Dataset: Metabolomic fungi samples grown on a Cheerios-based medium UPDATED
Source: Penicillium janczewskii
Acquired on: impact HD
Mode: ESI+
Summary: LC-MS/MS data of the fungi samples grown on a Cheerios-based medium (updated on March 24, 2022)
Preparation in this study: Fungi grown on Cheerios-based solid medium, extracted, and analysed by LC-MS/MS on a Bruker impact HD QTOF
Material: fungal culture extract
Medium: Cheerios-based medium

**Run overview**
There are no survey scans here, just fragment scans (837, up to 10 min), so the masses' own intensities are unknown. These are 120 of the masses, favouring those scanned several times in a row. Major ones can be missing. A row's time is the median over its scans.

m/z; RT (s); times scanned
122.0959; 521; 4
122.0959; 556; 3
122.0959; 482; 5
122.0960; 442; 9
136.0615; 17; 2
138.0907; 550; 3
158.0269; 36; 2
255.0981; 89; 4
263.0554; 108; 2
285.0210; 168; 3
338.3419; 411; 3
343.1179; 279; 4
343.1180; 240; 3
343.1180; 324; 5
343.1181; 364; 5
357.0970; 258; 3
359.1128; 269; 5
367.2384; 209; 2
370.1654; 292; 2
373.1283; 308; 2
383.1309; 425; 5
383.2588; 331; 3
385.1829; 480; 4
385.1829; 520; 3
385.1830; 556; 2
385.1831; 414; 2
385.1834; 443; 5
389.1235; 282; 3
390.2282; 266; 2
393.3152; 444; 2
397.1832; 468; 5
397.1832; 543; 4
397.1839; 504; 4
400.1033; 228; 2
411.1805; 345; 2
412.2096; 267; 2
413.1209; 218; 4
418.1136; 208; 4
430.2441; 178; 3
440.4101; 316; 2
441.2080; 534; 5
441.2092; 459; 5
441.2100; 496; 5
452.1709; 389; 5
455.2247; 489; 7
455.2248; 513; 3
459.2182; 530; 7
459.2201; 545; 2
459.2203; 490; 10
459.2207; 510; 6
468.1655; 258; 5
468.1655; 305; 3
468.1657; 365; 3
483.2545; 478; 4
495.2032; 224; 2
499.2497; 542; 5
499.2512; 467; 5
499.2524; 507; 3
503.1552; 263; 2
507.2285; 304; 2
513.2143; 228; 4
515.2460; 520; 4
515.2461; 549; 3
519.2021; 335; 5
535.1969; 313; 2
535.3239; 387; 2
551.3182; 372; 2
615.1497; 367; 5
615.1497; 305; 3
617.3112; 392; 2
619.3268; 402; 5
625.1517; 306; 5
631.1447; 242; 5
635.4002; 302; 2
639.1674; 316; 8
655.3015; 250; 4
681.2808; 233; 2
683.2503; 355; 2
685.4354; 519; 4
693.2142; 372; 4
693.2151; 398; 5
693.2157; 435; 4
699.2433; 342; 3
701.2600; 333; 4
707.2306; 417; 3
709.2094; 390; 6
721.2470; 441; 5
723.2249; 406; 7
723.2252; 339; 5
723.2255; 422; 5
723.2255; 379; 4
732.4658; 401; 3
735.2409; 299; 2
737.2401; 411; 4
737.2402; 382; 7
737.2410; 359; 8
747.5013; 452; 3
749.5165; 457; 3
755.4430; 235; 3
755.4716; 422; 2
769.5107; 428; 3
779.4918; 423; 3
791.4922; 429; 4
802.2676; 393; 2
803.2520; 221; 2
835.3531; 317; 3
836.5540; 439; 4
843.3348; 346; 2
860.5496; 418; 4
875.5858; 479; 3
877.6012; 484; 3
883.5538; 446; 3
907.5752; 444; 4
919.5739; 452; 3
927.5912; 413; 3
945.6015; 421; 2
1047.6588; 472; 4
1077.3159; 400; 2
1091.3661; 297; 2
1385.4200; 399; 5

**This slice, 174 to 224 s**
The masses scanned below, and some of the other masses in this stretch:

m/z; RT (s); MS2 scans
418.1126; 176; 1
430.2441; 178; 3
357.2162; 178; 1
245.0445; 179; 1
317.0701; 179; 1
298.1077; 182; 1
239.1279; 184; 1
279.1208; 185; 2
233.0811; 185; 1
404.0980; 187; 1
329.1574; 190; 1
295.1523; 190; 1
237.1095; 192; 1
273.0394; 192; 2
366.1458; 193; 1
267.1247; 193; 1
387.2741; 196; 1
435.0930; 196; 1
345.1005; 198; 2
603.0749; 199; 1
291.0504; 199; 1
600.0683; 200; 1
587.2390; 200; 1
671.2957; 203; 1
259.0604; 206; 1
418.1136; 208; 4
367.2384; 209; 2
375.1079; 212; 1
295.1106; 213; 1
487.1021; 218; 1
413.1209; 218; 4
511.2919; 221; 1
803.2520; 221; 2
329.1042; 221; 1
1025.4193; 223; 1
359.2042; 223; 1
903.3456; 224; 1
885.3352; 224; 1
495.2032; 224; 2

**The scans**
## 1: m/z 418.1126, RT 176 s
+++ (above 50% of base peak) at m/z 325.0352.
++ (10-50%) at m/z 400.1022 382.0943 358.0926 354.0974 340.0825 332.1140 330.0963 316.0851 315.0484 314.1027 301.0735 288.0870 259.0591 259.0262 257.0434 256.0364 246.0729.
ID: Neutral losses: H2O to 400.1022.

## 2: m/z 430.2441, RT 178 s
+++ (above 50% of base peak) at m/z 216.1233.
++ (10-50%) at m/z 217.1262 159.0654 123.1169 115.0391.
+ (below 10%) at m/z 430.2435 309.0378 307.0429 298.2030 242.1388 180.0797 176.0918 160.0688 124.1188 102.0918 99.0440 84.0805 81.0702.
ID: Likely COC(=O)CCC(=O)OCCN1C(C)(C)CC(OC(=O)CCC(=O)OC)CC1(C)C (C21H35NO8, [M+H]+). Confidence 0.78.
Assigned peaks: 99.0440: C5H7O2+; 102.0918: C5H12NO+; 115.0391: C5H7O3+; 123.1169: C9H15+; 159.0654: C7H11O4+; 216.1233: C10H18NO4+; 242.1388: C12H20NO4+; 430.2435: C21H36NO8+ precursor
Ranked candidates for C21H35NO8 [M+H]+: 0.78 COC(=O)CCC(=O)OCCN1C(C)(C)CC(OC(=O)CCC(=O)OC)CC1(C)C; 0.22 none of these

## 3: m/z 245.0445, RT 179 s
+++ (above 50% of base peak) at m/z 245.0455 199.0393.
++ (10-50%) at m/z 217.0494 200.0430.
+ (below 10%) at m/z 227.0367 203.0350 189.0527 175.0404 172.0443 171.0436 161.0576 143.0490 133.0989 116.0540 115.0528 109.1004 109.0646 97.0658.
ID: Tentative composition C13H9O5+. This spectrum alone may not be enough to confirm it. Confidence 0.61.
Assigned peaks: 143.0490: C10H7O+; 171.0436: C11H7O2+; 199.0393: C12H7O3+; 217.0494: C12H9O4+; 245.0455: C13H9O5+ precursor

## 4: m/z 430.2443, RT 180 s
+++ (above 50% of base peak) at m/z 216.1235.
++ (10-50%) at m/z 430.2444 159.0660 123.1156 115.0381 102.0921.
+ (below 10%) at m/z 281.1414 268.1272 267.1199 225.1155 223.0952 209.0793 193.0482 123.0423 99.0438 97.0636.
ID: C21H36NO8+; most likely C21H35NO8 as [M+H]+. No structure assigned. This scan alone may not settle the call. Confidence 0.75.
Assigned peaks: 99.0438: C5H7O2+; 102.0921: C5H12NO+; 115.0381: C5H7O3+; 193.0482: C10H9O4+; 216.1235: C10H18NO4+; 223.0952: C12H15O4+; 430.2444: C21H36NO8+ precursor
Ranked candidates for C21H35NO8 [M+H]+: 0.35 COC(=O)CCC(=O)OCCN1C(C)(C)CC(OC(=O)CCC(=O)OC)CC1(C)C; 0.65 none of these

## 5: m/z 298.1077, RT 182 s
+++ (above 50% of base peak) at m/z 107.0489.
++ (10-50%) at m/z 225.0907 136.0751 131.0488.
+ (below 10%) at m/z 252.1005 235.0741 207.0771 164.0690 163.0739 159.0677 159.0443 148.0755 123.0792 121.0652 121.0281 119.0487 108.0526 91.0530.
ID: Composition C17H16NO4+; not identified further. Confidence 0.99.
Assigned peaks: 107.0489: C7H7O+; 119.0487: C8H7O+; 121.0281: C7H5O2+; 121.0652: C8H9O+; 131.0488: C9H7O+; 136.0751: C8H10NO+; 148.0755: C9H10NO+; 159.0443: C10H7O2+; 225.0907: C15H13O2+; 235.0741: C16H11O2+; 252.1005: C16H14NO2+

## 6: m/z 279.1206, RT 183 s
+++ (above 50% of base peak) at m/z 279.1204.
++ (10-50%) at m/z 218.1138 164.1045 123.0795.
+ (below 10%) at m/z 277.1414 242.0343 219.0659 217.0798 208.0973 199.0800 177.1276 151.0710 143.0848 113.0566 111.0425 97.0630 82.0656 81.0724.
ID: C13H20NaO5+; most likely C13H20O5 as [M+Na]+. No structure assigned. Another ion of the same compound would help confirm this. Confidence 0.92.
Assigned peaks: 97.0630: C4H10NaO+; 113.0566: C4H10NaO2+; 123.0795: C8H11O+; 143.0848: C11H11+; 177.1276: C12H17O+; 279.1204: C13H20NaO5+ precursor

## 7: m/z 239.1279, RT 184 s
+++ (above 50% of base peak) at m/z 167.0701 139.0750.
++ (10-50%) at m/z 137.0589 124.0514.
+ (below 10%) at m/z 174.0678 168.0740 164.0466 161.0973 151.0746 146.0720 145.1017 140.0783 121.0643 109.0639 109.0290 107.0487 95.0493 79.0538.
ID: C13H19O4+; most likely C13H18O4 as [M+H]+. No structure assigned. Confidence 0.96.
Assigned peaks: 107.0487: C7H7O+; 109.0290: C6H5O2+; 109.0639: C7H9O+; 124.0514: C7H8O2+•; 137.0589: C8H9O2+; 139.0750: C8H11O2+; 151.0746: C9H11O2+; 167.0701: C9H11O3+
Ranked candidates for C13H18O4 [M+H]+: 0.12 COc1cc2c(cc1OC)OC(C(C)(C)O)C2 (in silico); 0.88 none of these

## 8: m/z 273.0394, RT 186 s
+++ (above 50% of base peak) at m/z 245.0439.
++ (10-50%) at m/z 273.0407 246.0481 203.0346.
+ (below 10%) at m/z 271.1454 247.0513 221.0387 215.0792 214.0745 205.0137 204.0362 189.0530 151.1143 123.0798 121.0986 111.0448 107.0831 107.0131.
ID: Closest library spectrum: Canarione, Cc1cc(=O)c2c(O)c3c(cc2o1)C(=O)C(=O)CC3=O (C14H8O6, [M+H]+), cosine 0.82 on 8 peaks; too weak to name it. Neutral losses: CO to 245.0439.

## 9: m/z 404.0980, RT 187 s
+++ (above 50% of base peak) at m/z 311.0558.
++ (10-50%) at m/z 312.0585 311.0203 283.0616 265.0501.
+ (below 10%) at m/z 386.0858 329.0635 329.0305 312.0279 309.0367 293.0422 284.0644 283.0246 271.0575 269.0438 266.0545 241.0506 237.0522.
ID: Tentative composition C19H18NO9+. Confidence 0.88.
Assigned peaks: 265.0501: C16H9O4+; 311.0558: C17H11O6+

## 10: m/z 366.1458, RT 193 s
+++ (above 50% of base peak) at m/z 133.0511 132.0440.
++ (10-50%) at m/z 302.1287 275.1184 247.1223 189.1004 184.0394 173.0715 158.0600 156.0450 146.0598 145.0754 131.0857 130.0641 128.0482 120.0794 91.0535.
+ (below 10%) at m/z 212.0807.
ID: C20H20N3O4+; most likely C20H19N3O4 as [M+H]+. No structure assigned. Confidence 0.96.
Assigned peaks: 91.0535: C7H7+; 130.0641: C9H8N+; 131.0857: C10H11+; 132.0440: C8H6NO+; 133.0511: C8H7NO+•; 145.0754: C9H9N2+; 146.0598: C9H8NO+; 156.0450: C10H6NO+; 158.0600: C10H8NO+; 173.0715: C10H9N2O+; 184.0394: C11H6NO2+; 212.0807: C12H10N3O+; 247.1223: C17H15N2+; 275.1184: C18H15N2O+; 302.1287: C19H16N3O+
Ranked candidates for C20H19N3O4 [M+H]+: 0.35 Raistrickindole A, O=C1C(Cc2ccccc2)N=C(O)C2CC3(O)c4ccccc4NC3ON12; 0.09 2R, 3R-dioxeto-Cyclo-(L-Trp-Phe), O=C1NC(CC23OOC2Nc2ccccc23)C(=O)NC1Cc1ccccc1; 0.56 none of these

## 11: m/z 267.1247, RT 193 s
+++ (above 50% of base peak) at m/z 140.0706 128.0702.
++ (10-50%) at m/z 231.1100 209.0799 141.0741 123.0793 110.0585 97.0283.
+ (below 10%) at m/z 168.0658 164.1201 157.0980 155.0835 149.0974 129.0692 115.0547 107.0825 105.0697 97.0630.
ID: Small ions: 129.0692 C10H9+, 115.0547 C9H7+, 105.0697 C8H9+.

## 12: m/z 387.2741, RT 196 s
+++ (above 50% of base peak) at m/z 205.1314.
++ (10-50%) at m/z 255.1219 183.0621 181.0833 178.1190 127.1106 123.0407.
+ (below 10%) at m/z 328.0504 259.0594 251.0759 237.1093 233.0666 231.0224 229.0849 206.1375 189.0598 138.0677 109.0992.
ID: Composition C20H36N4NaO2+; not identified further. This scan alone may not settle the call. Confidence 0.96.
Assigned peaks: 178.1190: C9H17NNaO+; 181.0833: C8H11N3O2+•; 205.1314: C10H18N2NaO+

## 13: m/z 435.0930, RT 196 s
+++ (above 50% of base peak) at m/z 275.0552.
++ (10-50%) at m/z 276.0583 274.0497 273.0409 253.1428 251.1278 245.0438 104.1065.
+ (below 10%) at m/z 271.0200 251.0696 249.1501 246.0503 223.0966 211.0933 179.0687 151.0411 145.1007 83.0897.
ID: Small ions: 145.1007 C11H13+, 104.1065 C5H14NO+.

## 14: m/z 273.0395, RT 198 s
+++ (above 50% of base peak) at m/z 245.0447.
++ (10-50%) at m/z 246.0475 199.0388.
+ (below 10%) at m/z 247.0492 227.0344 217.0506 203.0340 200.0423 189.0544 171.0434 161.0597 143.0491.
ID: Tentative composition C14H9O6+. Confidence 0.86.
Assigned peaks: 199.0388: C12H7O3+; 245.0447: C13H9O5+

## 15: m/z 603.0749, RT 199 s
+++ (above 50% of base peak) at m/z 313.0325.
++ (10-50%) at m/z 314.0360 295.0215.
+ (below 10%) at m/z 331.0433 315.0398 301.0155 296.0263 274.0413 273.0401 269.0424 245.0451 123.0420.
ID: Ranked ion formulas (unconfirmed): C28H20NaO14+ 0.60. Top candidate: [M+Na]+ of C28H20O14. Under C28H20NaO14+: assigned ions: 295.0215 C14H8NaO6+, 273.0401 C14H9O6+, 245.0451 C13H9O5+.

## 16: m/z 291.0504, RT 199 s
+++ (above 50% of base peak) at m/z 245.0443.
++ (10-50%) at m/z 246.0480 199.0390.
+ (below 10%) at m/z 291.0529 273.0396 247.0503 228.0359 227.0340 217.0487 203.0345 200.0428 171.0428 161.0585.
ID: Composition C14H11O7+; not identified further. Confidence 0.99.
Assigned peaks: 199.0390: C12H7O3+; 217.0487: C12H9O4+; 227.0340: C13H7O4+; 245.0443: C13H9O5+; 273.0396: C14H9O6+; 291.0529: C14H11O7+ precursor

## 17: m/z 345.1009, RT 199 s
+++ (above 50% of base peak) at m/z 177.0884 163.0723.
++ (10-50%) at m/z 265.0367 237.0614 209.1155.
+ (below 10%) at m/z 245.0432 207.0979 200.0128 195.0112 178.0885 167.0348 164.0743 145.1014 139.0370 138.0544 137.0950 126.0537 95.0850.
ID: Small ions: 145.1014 C11H13+, 95.0850 C7H11+.

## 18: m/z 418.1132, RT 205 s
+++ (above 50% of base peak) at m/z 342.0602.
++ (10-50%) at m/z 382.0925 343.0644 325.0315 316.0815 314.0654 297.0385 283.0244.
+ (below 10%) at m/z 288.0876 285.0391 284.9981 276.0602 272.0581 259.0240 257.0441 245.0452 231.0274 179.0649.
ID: Ranked ion formulas (unconfirmed): C17H20F3N3O4P+ 0.79. Top candidate: [M+H]+ of C17H19F3N3O4P.

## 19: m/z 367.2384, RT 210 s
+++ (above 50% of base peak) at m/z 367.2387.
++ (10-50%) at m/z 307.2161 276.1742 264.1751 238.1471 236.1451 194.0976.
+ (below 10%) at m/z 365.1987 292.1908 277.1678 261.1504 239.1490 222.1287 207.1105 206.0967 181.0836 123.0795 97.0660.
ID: [M+H]+ of C23H30N2O2; best candidate, uncertain: Fumigaclavine C, C=CC(C)(C)c1[nH]c2cccc3c2c1CC1C3C(OC(C)=O)C(C)CN1C.

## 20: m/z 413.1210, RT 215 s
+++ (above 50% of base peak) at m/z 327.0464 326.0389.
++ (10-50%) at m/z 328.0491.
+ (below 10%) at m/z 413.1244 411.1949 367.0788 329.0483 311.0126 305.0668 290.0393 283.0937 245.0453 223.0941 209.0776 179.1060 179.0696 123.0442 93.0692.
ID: Tentative composition C20H22NaO8+. Confidence 0.58.
Assigned peaks: 223.0941: C10H16NaO4+; 326.0389: C15H11NaO7+•; 327.0464: C15H12NaO7+; 413.1244: C20H22NaO8+ precursor

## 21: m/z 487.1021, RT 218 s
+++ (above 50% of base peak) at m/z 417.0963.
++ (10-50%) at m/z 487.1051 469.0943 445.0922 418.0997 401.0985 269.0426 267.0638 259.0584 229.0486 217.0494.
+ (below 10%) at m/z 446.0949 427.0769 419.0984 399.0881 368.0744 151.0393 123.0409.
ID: No confident match or formula.

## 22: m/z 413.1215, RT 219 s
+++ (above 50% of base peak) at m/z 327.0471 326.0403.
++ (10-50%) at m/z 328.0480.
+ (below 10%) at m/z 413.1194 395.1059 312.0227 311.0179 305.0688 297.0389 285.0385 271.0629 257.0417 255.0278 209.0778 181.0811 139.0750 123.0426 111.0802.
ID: Tentative composition C20H22NaO8+. Confidence 0.58.
Assigned peaks: 326.0403: C15H11NaO7+•; 327.0471: C15H12NaO7+; 413.1194: C20H22NaO8+ precursor

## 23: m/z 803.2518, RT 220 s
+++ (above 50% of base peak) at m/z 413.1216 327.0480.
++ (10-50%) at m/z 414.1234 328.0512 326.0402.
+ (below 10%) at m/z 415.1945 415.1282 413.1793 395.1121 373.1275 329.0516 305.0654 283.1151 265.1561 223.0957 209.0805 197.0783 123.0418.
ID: Tentative composition C40H44NaO16+. Confidence 0.59.
Assigned peaks: 265.1561: C17H22NaO+; 283.1151: C12H20NaO6+; 305.0654: C15H13O7+

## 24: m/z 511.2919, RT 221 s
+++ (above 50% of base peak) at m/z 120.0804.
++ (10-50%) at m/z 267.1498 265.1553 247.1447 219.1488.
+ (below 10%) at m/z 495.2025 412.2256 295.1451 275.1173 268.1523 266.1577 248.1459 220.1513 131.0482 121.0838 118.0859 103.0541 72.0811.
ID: C28H39N4O5+; most likely C28H38N4O5 as [M+H]+. No structure assigned. Confidence 0.99.
Assigned peaks: 72.0811: C4H10N+; 120.0804: C8H10N+; 219.1488: C13H19N2O+; 247.1447: C14H19N2O2+; 265.1553: C14H21N2O3+; 267.1498: C17H19N2O+; 275.1173: C18H15N2O+
Ranked candidates for C28H38N4O5 [M+H]+: 0.20 CC(C)C(N)C(=O)NC(Cc1ccccc1)C(=O)NC(Cc1ccccc1)C(=O)NC(C(=O)O)C(C)C (in silico); 0.05 Bilaid A, CC(C)C(NC(=O)C(N)Cc1ccccc1)C(=O)NC(C(=O)NC(Cc1ccccc1)C(=O)O)C(C)C; 0.75 none of these

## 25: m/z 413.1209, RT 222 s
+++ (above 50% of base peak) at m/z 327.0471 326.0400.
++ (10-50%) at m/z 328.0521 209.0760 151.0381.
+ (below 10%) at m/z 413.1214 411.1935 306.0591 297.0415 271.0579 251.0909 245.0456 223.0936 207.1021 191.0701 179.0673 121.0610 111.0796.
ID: Tentative composition C20H22NaO8+. Confidence 0.58.
Assigned peaks: 111.0796: C7H11O+; 151.0381: C8H7O3+; 179.0673: C8H12NaO3+; 191.0701: C11H11O3+; 223.0936: C10H16NaO4+; 271.0579: C13H12NaO5+; 326.0400: C15H11NaO7+•; 327.0471: C15H12NaO7+; 413.1214: C20H22NaO8+ precursor

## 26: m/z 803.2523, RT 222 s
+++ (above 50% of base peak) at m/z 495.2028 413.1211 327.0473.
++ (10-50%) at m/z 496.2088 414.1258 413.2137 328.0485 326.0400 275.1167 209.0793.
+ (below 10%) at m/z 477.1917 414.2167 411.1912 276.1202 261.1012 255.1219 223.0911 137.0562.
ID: Tentative composition C40H44NaO16+.

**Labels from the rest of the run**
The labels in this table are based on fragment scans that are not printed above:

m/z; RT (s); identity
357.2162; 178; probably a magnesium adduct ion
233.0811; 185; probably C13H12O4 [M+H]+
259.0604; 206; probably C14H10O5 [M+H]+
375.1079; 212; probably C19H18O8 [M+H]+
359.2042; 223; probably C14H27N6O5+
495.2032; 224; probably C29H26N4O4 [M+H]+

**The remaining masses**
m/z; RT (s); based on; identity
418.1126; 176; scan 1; unknown
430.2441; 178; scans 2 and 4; likely COC(=O)CCC(=O)OCCN1C(C)(C)CC(OC(=O)CCC(=O)OC)CC1(C)C, C21H35NO8 [M+H]+, usually a lab contaminant
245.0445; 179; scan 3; tentatively C13H9O5+
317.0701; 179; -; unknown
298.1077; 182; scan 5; C17H16NO4+
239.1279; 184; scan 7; probably C13H18O4 [M+H]+
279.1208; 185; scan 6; probably C13H20O5 [M+Na]+
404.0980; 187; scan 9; tentatively C19H18NO9+
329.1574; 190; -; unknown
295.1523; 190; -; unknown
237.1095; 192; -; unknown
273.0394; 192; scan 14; tentatively C14H9O6+
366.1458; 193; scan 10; probably C20H19N3O4 [M+H]+
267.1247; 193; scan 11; unknown
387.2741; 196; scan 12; probably C20H36N4NaO2+
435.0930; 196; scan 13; unknown
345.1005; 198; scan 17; unknown
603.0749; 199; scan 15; unknown
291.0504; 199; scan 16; C14H11O7+
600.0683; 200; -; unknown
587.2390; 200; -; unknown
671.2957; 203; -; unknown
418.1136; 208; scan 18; unknown
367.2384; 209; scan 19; tentatively Fumigaclavine C, C23H30N2O2 [M+H]+
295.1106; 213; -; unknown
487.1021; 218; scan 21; unknown
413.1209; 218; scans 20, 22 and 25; tentatively C20H22NaO8+
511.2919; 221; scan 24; probably C28H38N4O5 [M+H]+
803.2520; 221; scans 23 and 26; tentatively C40H44NaO16+
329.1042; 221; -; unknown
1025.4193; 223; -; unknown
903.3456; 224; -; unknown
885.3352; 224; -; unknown